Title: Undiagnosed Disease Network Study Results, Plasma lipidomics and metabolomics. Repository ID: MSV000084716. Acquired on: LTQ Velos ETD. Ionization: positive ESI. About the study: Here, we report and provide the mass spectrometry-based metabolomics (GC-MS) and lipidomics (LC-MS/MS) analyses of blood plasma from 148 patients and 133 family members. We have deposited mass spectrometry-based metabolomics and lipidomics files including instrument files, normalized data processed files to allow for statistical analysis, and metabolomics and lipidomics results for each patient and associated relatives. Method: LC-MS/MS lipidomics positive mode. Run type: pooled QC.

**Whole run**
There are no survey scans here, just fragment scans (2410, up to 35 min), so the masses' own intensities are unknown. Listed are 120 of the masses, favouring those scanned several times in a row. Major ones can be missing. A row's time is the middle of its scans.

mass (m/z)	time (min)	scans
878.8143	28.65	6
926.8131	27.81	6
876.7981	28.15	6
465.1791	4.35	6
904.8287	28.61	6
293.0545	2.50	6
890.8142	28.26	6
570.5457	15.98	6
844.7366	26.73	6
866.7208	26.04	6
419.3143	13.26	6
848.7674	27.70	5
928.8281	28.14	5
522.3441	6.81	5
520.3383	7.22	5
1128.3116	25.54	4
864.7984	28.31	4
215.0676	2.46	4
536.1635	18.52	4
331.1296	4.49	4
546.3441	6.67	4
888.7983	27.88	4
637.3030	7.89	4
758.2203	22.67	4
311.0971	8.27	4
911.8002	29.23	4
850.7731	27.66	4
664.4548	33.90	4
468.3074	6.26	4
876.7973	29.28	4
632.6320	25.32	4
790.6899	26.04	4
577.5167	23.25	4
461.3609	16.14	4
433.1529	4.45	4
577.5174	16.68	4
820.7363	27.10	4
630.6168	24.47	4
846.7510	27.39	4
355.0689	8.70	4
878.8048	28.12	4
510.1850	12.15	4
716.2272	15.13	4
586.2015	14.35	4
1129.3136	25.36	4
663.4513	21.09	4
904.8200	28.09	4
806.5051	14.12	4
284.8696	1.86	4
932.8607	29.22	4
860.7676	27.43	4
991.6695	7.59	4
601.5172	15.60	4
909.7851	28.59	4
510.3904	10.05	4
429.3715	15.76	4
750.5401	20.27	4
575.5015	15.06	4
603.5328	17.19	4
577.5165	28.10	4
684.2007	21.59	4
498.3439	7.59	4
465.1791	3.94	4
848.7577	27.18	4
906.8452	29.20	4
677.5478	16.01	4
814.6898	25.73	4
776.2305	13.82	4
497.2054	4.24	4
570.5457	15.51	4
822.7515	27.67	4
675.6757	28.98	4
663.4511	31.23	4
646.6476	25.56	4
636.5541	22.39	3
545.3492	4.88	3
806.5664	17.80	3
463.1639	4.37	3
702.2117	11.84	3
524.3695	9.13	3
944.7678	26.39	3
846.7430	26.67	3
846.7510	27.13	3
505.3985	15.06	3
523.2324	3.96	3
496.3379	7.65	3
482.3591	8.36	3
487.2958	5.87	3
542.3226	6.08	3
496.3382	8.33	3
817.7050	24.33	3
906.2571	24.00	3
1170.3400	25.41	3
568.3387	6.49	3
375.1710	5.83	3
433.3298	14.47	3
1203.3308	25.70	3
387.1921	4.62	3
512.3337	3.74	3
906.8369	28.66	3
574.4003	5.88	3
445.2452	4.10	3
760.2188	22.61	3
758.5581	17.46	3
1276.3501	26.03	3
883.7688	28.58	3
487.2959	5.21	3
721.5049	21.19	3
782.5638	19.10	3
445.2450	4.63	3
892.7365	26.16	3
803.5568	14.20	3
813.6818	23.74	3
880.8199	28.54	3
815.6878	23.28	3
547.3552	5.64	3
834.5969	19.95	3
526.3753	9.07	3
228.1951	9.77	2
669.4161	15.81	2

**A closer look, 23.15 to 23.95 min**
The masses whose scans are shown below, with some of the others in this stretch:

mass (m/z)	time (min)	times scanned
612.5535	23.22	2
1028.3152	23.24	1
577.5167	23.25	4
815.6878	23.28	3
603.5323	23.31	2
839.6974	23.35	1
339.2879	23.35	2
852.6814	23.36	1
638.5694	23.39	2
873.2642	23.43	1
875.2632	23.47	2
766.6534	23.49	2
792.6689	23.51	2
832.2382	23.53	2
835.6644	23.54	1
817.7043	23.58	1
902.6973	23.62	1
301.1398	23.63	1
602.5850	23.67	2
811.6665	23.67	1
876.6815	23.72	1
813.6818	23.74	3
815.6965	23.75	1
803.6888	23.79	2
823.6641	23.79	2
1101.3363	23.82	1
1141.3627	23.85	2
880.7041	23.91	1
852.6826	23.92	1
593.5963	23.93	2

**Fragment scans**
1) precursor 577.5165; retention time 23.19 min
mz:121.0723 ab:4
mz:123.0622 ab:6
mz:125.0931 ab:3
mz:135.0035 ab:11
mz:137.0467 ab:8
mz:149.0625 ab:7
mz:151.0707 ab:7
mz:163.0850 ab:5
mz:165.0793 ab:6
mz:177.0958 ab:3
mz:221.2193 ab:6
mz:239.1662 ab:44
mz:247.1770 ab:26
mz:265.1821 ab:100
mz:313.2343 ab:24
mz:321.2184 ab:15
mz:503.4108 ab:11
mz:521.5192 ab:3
Composition C37H69O4+; not identified further. This scan alone may not settle the call.

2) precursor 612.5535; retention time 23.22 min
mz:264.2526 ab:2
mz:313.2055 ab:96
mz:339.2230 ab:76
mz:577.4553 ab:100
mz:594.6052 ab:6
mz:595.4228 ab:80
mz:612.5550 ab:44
Ion formula probably C37H74NO5+. This scan alone may not settle the call. Much of the strong signal is not assigned to this ion.

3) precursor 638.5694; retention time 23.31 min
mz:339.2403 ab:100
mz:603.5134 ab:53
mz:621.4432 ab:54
Ion formula probably C39H76NO5+. This scan alone may not settle the call. Much of the strong signal is not assigned to this ion.

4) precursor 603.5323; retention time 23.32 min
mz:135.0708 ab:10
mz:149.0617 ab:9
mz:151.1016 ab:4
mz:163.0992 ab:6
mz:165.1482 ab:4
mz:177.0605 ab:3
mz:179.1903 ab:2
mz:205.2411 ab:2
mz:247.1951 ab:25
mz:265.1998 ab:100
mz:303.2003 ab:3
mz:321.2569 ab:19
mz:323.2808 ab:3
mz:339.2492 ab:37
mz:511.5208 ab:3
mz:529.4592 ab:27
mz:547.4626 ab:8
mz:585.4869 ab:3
Composition C39H71O4+; not identified further. This scan alone may not settle the call. Much of the strong signal is not assigned to this ion.

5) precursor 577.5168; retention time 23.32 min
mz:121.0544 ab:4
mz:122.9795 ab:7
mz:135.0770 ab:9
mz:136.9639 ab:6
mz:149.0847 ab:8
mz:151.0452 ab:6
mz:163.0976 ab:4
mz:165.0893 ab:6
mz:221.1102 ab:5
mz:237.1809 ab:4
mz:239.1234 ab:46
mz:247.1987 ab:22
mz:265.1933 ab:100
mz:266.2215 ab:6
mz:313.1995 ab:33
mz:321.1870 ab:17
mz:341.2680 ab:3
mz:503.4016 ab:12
Composition C37H69O4+; not identified further. This scan alone may not settle the call.

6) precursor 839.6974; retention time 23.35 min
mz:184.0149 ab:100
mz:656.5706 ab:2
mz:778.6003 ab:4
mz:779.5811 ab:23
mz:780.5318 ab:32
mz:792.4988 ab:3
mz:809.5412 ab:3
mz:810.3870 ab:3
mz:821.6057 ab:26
Likely formula C49H95N2O6P ([M+H]+, ion C49H96N2O6P+). Likely class: Sphingolipids. This scan alone may not settle the call.
Fragment ions: 184.0149 = C7H7NO3P+

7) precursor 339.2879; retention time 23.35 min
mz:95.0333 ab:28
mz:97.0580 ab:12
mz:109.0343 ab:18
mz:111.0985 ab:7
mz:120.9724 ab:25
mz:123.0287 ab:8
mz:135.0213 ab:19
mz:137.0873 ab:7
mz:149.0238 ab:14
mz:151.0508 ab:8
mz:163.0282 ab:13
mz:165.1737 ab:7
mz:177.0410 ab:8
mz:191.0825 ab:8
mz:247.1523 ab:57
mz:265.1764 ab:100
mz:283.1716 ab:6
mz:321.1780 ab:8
Composition C21H39O3+; not identified further. This scan alone may not settle the call. Much of the strong signal is not assigned to this ion.

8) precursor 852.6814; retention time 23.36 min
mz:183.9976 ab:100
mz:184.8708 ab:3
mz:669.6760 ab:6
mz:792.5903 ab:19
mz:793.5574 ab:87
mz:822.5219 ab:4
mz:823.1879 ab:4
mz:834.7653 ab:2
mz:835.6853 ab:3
Ion formula probably C50H95NO7P+. This scan alone may not settle the call. Much of the strong signal is not assigned to this ion.

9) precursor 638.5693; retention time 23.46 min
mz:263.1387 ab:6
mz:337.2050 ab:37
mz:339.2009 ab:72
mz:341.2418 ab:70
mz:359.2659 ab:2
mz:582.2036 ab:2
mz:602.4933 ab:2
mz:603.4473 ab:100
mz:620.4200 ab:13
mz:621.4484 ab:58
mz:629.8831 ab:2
Ion formula probably C39H76NO5+. This scan alone may not settle the call. Much of the strong signal is not assigned to this ion.

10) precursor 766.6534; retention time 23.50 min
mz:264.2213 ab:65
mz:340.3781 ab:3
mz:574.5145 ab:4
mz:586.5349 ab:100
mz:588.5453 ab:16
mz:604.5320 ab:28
Ion formula probably C46H88NO7+. This scan alone may not settle the call.

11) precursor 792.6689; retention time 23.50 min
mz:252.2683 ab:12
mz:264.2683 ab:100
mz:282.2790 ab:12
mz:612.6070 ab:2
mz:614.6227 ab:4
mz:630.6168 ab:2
Likely the lipid HexCer 42:2;O2 (C48H91NO8, [M+H-H2O]+).
Fragment ions: 252.2683 = C17H34N+; 264.2683 = C18H34N+; 282.2790 = C18H36NO+; 614.6227 = C42H80NO+

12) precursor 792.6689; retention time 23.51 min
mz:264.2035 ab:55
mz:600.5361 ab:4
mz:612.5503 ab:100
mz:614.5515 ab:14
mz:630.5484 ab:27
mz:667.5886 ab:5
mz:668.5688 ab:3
Ion formula probably C48H90NO7+. This scan alone may not settle the call.

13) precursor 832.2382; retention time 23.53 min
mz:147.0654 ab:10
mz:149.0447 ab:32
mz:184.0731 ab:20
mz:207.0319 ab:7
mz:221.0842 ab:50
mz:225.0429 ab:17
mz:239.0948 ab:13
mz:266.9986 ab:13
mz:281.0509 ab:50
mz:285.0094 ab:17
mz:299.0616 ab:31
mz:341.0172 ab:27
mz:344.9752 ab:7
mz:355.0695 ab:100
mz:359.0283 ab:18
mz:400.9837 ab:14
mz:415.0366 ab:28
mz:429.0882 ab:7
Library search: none. No confident formula. Low-mass fragments fit 149.0447 C5H9O5+, 147.0654 C6H11O4+.

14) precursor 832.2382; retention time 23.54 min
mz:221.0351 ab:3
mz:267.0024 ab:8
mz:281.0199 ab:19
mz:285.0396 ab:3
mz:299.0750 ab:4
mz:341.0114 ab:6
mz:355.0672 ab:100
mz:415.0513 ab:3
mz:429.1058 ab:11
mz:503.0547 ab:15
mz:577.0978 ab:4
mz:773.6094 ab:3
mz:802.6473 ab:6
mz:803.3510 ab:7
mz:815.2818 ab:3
Likely siloxane background ion. This scan alone may not settle the call.

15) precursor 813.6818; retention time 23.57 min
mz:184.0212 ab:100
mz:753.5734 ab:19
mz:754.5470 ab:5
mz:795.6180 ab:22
Ion formula probably C47H94N2O6P+. This scan alone may not settle the call. Much of the strong signal is not assigned to this ion.

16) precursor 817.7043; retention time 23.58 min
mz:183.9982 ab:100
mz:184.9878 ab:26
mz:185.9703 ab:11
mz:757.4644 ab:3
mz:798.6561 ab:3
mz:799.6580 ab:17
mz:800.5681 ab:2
Ion formula probably C47H96N2O6P+. What was isolated is the M+2 isotope of that ion.

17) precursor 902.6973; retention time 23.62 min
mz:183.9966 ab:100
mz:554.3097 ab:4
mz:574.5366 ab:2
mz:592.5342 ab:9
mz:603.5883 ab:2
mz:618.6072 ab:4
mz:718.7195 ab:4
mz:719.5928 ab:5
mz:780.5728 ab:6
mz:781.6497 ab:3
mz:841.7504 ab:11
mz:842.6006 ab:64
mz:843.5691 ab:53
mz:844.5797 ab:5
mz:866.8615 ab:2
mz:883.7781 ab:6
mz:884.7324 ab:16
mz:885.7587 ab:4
Ion formula probably C54H97NO7P+. This scan alone may not settle the call. Much of the strong signal is not assigned to this ion.

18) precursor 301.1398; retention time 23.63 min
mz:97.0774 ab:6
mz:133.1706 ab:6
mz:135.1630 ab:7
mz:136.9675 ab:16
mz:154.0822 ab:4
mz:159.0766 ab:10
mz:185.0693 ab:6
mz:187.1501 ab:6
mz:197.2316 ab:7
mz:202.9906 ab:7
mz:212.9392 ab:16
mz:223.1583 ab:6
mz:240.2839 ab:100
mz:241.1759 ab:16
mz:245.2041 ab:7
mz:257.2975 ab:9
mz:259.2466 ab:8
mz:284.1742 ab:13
Composition C16H22NaO4+; not identified further. Another ion of the same compound would help confirm this.

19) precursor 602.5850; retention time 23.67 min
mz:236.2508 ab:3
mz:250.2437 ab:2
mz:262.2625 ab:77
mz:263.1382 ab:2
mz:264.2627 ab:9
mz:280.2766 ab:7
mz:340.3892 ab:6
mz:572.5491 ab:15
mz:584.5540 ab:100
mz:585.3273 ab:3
A weak lead: Cer 40:2;O2, C40H77NO3, [M+H-H2O]+. This scan alone may not settle the call.
Fragment ions: 584.5540 = C40H72O2+•

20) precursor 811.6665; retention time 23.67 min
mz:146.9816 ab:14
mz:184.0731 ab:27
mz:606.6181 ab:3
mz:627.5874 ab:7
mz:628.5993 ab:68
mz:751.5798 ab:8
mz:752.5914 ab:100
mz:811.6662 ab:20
Likely the lipid SM 40:0;O2 (C45H93N2O6P, [M+Na]+).
Fragment ions: 146.9816 = C2H5NaO4P+; 628.5993 = C40H79NNaO2+; 752.5914 = C42H84NNaO6P+ loss of C3H9N; 811.6662 = precursor

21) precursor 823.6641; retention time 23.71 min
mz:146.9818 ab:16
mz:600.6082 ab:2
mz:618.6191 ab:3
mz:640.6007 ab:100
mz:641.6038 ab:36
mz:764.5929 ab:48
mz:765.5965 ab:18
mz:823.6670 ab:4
Likely formula C46H93N2O6P ([M+Na]+, ion C46H93N2NaO6P+). Likely class: Sphingolipids.
Fragment ions: 146.9818 = C2H5NaO4P+; 764.5929 = C43H84NNaO6P+ loss of C3H9N; 823.6670 = precursor

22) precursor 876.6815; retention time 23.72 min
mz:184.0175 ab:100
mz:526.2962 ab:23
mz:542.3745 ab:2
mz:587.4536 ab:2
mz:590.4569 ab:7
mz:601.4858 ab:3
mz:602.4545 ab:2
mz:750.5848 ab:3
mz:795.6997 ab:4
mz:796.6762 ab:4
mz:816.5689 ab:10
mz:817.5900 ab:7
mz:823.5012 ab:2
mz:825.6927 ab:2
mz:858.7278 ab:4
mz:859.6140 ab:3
Ion formula probably C52H95NO7P+. This scan alone may not settle the call.

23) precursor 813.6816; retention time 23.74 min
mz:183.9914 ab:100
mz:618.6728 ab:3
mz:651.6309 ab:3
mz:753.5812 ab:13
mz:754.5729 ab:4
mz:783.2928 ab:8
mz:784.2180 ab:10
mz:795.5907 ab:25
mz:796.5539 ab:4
Likely the lipid SM 42:2;O2 (C47H93N2O6P, [M+H]+). This scan alone may not settle the call.
Fragment ions: 183.9914 = C7H5O4P+•

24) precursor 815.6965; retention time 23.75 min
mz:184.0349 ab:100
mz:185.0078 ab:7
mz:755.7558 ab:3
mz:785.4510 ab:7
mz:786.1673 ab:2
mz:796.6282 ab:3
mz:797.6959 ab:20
Ion formula probably C47H96N2O6P+.

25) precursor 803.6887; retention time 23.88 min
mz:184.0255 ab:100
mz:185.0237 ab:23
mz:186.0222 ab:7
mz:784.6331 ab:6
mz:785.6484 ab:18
Ion formula probably C46H94N2O6P+. What was isolated is the M+2 isotope of that ion.

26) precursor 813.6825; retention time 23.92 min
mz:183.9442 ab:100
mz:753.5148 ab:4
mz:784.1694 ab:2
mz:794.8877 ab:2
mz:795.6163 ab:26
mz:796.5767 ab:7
Ion formula probably C47H94N2O6P+. This scan alone may not settle the call. Much of the strong signal is not assigned to this ion.

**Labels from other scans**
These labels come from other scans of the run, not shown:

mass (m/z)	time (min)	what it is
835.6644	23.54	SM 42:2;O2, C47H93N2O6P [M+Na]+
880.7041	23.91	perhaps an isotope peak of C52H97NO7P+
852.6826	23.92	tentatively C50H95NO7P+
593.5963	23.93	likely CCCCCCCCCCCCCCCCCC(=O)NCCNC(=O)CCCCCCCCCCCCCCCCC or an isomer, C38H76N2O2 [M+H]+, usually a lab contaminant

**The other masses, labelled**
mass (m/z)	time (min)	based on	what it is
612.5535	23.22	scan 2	tentatively C37H74NO5+ (the spectrum may be mixed)
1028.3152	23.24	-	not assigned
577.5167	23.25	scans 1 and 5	probably C37H69O4+
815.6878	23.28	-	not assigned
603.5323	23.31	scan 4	probably C39H71O4+ (the spectrum may be mixed)
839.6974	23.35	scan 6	probably C49H95N2O6P [M+H]+
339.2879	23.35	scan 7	probably C21H39O3+ (the spectrum may be mixed)
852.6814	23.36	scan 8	tentatively C50H95NO7P+ (the spectrum may be mixed)
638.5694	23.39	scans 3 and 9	tentatively C39H76NO5+ (the spectrum may be mixed)
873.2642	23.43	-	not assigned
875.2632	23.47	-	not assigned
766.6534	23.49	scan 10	tentatively C46H88NO7+
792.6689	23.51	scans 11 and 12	likely HexCer 42:2;O2, C48H91NO8 [M+H-H2O]+
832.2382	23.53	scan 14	probably a siloxane background ion
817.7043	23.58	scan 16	perhaps an isotope peak of C47H96N2O6P+
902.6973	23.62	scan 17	tentatively C54H97NO7P+ (the spectrum may be mixed)
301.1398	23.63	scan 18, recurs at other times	probably C16H22NaO4+ (perhaps background, or a peak's tail)
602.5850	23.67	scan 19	tentatively Cer 40:2;O2, C40H77NO3 [M+H-H2O]+
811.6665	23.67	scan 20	likely SM 40:0;O2, C45H93N2O6P [M+Na]+
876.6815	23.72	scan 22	tentatively C52H95NO7P+
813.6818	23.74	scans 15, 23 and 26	likely SM 42:2;O2, C47H93N2O6P [M+H]+
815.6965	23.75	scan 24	tentatively C47H96N2O6P+
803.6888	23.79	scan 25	perhaps an isotope peak of C46H94N2O6P+
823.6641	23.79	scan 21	probably C46H93N2O6P [M+Na]+
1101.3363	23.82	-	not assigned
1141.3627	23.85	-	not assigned